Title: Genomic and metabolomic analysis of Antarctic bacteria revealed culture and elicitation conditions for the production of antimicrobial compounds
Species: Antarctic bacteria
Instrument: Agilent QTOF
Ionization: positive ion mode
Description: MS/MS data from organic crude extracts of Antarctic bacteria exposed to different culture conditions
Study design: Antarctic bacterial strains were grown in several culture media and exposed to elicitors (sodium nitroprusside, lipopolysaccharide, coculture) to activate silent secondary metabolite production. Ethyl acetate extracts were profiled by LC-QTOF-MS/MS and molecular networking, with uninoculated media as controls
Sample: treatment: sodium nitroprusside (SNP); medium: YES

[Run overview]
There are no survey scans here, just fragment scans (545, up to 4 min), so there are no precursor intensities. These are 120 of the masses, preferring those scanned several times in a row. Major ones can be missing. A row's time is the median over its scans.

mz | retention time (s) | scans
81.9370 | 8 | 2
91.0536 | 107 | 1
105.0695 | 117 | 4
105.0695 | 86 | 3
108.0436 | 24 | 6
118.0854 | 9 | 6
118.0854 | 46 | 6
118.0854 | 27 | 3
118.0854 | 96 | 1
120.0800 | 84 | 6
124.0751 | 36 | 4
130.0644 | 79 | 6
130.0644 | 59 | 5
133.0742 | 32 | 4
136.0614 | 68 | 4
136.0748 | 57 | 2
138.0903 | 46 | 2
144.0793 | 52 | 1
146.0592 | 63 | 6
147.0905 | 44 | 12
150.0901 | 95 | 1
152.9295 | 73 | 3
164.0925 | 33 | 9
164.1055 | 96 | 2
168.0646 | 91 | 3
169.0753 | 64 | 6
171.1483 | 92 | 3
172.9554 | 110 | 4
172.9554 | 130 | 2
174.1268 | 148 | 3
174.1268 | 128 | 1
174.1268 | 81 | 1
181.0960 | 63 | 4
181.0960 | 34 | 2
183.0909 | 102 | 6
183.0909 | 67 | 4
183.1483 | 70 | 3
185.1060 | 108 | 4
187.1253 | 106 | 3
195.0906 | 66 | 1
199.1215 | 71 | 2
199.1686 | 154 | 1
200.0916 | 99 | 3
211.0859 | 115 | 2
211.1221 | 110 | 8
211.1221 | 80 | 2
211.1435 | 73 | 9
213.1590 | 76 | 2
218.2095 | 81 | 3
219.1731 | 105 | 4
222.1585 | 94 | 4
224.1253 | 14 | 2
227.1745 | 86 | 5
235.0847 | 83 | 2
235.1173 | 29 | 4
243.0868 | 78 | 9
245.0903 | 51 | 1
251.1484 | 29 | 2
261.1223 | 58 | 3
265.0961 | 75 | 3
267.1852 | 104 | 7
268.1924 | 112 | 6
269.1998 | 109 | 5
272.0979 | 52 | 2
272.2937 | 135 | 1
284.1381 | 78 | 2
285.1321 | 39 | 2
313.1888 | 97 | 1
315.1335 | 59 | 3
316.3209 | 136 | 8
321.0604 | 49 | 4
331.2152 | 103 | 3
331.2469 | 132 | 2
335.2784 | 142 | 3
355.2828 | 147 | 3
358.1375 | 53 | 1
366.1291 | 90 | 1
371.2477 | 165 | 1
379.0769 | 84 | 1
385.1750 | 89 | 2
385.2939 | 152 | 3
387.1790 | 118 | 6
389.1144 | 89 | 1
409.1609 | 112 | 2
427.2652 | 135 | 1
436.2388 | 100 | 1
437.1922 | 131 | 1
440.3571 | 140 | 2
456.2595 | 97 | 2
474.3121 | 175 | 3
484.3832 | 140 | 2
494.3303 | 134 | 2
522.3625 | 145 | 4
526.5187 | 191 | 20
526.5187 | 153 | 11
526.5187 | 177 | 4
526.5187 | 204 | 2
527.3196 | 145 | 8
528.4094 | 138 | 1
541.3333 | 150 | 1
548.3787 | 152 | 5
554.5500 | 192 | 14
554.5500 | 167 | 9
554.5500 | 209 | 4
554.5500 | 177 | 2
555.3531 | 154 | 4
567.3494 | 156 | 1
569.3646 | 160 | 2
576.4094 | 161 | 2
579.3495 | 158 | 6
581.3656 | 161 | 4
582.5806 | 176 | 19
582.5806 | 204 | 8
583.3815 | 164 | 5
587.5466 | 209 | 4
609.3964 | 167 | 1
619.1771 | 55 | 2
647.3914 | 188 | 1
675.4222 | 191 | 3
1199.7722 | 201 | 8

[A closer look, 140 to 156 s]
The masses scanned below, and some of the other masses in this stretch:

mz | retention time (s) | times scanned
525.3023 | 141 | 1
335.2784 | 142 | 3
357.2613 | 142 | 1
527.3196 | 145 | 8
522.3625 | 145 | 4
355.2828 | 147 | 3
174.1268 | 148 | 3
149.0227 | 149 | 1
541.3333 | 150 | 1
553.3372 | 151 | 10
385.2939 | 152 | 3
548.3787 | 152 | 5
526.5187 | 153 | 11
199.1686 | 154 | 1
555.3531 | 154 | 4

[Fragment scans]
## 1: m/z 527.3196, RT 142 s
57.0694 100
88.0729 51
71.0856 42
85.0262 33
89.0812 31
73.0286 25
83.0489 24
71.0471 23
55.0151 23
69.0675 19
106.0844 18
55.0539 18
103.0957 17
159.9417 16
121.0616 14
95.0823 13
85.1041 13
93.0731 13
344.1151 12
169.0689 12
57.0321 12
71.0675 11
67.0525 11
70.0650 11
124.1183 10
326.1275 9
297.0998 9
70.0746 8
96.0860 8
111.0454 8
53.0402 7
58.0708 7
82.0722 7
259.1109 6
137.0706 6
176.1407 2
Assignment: Low-mass fragments fit 106.0844 C4H12NO2+, 73.0286 C3H5O2+, 71.0856 C5H11+, 70.0650 C4H8N+, 57.0694 C4H9+, 57.0321 C3H5O+, 55.0539 C4H7+.

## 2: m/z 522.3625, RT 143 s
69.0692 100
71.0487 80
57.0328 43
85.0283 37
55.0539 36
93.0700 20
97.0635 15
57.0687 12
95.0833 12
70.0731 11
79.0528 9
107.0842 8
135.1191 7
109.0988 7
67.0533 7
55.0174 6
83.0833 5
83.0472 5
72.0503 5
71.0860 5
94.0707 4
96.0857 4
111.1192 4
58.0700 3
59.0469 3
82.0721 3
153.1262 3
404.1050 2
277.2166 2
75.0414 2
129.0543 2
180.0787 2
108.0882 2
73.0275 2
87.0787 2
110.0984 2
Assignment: Ion C26H52NO9+, likely [M+NH4]+ of C26H48O9; structure open. Confidence 0.99. Likely class: Fatty Acyls.
Peaks:
- 55.0174 = C3H3O+
- 55.0539 = C4H7+
- 57.0328 = C3H5O+
- 57.0687 = C4H9+
- 67.0533 = C5H7+
- 69.0692 = C5H9+
- 71.0487 = C4H7O+
- 71.0860 = C5H11+
- 79.0528 = C6H7+
- 85.0283 = C4H5O2+
- 93.0700 = C7H9+
- 97.0635 = C6H9O+
- 107.0842 = C8H11+

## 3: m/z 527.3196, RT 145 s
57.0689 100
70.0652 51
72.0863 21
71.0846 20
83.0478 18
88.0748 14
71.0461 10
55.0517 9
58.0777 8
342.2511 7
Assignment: Comes out with scan 2, and together they fit one molecule, C26H48O9, as [M+NH4]+ there and [M+Na]+ here. Going by this scan only: Low-mass fragments fit 88.0748 C4H10NO+, 71.0846 C5H11+, 70.0652 C4H8N+, 57.0689 C4H9+. Commonly read as 70.0652 (proline immonium), though other structures fit.

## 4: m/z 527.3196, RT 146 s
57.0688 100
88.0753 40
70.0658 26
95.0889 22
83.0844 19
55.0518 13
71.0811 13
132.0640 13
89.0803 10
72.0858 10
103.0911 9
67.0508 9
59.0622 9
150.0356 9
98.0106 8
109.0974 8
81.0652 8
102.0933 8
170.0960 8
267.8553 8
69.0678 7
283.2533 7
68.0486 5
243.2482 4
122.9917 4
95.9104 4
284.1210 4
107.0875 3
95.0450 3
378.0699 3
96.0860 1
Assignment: Elutes with scan 2, and together they fit one molecule, C26H48O9, as [M+NH4]+ there and [M+Na]+ here. From this scan alone: Low-mass fragments fit 132.0640 C5H10NO3+, 88.0753 C4H10NO+, 83.0844 C6H11+, 70.0658 C4H8N+, 57.0688 C4H9+. Commonly read as 70.0658 (proline immonium), though other structures fit.

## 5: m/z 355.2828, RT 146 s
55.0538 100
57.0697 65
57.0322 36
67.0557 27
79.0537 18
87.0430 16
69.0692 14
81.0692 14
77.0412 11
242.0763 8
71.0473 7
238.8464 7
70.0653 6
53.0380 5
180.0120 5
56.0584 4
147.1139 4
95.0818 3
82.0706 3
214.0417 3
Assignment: Ion C21H39O4+, likely [M+H]+ of C21H38O4; structure open. Confidence 0.70.
Peaks:
- 53.0380 = C4H5+
- 55.0538 = C4H7+
- 57.0322 = C3H5O+
- 57.0697 = C4H9+
- 69.0692 = C5H9+
- 71.0473 = C4H7O+
- 79.0537 = C6H7+
- 81.0692 = C6H9+
- 87.0430 = C4H7O2+

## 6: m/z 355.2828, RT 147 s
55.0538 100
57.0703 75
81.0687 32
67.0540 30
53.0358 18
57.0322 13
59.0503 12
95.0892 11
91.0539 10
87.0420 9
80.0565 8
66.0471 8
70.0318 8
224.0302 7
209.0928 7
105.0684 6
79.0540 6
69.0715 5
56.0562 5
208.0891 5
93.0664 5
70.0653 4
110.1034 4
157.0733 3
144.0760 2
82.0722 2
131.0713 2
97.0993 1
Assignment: The ion is C21H39O4+. Confidence 1.00.
Peaks:
- 55.0538 = C4H7+
- 57.0322 = C3H5O+
- 57.0703 = C4H9+
- 59.0503 = C3H7O+
- 67.0540 = C5H7+
- 79.0540 = C6H7+
- 81.0687 = C6H9+
- 91.0539 = C7H7+
- 105.0684 = C8H9+

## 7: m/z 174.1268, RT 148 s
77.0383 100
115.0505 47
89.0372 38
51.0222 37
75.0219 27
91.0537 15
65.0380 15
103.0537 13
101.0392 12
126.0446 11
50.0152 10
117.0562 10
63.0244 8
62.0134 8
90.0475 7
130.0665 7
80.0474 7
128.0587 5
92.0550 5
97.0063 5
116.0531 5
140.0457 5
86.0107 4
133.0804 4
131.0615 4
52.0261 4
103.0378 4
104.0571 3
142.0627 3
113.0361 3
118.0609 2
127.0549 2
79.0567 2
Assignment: The ion is C12H16N+. Confidence 1.00.
Peaks:
- 51.0222 = C4H3+
- 65.0380 = C5H5+
- 77.0383 = C6H5+
- 89.0372 = C7H5+
- 91.0537 = C7H7+
- 101.0392 = C8H5+
- 103.0537 = C8H7+

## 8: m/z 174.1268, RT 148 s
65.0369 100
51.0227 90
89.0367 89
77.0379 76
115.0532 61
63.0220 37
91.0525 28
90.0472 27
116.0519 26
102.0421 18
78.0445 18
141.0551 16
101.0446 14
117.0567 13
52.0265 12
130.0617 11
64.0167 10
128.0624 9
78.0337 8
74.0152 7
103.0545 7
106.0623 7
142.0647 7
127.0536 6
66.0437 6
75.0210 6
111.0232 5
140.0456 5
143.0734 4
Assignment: Tentatively 2,2,4-Trimethyl-1,2-dihydroquinoline, CC1=CC(C)(C)Nc2ccccc21 (C12H15N, [M+H]+). Confidence 0.55.
Peaks:
- 51.0227 = C4H3+
- 63.0220 = C5H3+
- 64.0167 = C4H2N+
- 65.0369 = C5H5+
- 77.0379 = C6H5+
- 78.0337 = C5H4N+
- 89.0367 = C7H5+
- 91.0525 = C7H7+
- 103.0545 = C8H7+
- 115.0532 = C9H7+
Possible structures for C12H15N [M+H]+ (probability):
- 2,2,4-Trimethyl-1,2-dihydroquinoline, CC1=CC(C)(C)Nc2ccccc21: 0.55
- not listed: 0.45

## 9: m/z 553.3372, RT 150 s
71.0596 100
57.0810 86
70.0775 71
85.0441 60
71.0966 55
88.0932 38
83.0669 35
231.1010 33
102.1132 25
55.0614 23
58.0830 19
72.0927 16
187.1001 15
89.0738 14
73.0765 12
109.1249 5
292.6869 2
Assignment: Ion formula probably C28H50NaO9+. Another ion of the same compound would help confirm this. Some main peaks are unassigned, so the spectrum may be mixed.

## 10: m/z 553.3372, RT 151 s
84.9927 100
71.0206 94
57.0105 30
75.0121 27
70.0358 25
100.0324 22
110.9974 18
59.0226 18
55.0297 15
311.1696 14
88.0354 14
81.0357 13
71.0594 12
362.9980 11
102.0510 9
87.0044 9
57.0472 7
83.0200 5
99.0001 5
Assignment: Ion formula probably C28H50NaO9+. Another ion of the same compound would help confirm this. Some main peaks are unassigned, so the spectrum may be mixed.

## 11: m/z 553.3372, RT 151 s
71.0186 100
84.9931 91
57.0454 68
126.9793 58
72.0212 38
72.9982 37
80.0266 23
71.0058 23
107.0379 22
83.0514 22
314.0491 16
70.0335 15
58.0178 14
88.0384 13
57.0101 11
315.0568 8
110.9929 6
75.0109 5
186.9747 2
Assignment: Ion formula probably C28H50NaO9+. Another ion of the same compound would help confirm this. Some main peaks are unassigned, so the spectrum may be mixed.

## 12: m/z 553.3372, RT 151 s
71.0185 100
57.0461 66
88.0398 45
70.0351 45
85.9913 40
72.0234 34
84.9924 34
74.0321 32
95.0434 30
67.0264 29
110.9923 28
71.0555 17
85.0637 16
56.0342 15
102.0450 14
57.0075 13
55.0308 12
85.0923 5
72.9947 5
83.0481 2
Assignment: Ion formula probably C28H50NaO9+. Another ion of the same compound would help confirm this. Some main peaks are unassigned, so the spectrum may be mixed.

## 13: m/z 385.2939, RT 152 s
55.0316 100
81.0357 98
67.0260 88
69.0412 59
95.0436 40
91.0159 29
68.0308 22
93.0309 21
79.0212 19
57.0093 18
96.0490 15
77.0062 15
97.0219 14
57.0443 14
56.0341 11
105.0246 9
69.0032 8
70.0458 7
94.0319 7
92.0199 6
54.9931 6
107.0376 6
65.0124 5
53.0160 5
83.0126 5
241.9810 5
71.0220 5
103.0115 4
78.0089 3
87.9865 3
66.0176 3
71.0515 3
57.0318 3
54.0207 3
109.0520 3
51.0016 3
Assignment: Low-mass fragments fit 83.0126 C4H3O2+, 57.0443 C2H5N2+.

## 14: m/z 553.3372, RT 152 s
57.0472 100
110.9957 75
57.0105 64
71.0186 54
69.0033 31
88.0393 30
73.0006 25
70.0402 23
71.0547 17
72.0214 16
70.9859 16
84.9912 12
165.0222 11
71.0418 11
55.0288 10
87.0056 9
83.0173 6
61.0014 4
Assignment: Ion formula probably C28H50NaO9+. Another ion of the same compound would help confirm this. Some main peaks are unassigned, so the spectrum may be mixed.

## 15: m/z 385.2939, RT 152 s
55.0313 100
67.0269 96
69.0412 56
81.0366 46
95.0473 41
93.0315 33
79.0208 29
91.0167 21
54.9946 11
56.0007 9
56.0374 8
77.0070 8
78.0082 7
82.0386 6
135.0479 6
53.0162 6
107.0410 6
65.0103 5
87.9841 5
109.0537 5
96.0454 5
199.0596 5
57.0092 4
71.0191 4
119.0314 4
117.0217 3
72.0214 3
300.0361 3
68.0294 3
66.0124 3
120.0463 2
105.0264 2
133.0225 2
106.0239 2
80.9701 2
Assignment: Ion formula probably C20H42NaO5+. Another ion of the same compound would help confirm this. Some main peaks are unassigned, so the spectrum may be mixed.

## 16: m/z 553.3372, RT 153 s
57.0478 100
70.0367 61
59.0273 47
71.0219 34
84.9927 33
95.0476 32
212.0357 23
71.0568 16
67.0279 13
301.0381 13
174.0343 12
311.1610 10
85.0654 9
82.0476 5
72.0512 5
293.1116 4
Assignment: Ion formula probably C28H50NaO9+. Another ion of the same compound would help confirm this. Some main peaks are unassigned, so the spectrum may be mixed.

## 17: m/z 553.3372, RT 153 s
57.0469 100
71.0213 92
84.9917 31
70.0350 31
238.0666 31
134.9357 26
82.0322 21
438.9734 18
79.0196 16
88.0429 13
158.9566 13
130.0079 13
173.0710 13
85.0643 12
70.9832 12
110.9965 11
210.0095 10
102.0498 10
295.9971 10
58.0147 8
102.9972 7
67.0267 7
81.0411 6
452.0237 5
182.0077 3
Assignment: Ion formula probably C28H50NaO9+. Another ion of the same compound would help confirm this. Some main peaks are unassigned, so the spectrum may be mixed.

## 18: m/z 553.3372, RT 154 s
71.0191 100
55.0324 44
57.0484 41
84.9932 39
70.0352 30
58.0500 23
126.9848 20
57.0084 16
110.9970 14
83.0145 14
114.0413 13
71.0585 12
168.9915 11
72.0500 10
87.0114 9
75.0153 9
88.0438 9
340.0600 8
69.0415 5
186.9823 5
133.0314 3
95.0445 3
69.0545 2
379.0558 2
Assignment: Ion formula probably C28H50NaO9+. Another ion of the same compound would help confirm this. Some main peaks are unassigned, so the spectrum may be mixed.

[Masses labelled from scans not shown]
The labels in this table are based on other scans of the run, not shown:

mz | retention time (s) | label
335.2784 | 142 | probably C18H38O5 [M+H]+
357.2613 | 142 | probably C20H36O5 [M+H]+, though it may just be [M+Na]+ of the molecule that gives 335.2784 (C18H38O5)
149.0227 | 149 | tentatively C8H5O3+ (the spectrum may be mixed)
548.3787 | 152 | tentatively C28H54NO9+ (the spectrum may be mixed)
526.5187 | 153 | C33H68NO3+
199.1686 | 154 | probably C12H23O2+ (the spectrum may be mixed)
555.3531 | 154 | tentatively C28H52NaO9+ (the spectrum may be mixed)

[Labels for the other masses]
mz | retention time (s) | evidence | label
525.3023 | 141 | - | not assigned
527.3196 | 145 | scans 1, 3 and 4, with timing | probably [M+Na]+ of the molecule that gives 522.3625 (C26H48O9)
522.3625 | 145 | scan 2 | probably C26H48O9 [M+NH4]+
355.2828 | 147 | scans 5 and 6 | probably C21H38O4 [M+H]+
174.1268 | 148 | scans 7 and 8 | tentatively 2,2,4-Trimethyl-1,2-dihydroquinoline, C12H15N [M+H]+, usually a lab contaminant
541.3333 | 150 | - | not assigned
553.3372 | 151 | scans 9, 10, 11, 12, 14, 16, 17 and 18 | tentatively C28H50NaO9+ (the spectrum may be mixed)
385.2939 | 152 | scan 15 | tentatively C20H42NaO5+ (the spectrum may be mixed)

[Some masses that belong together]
- At 145 s, 2 masses probably come from one molecule, C26H48O9: 522.3625 [M+NH4]+ and 527.3196 [M+Na]+.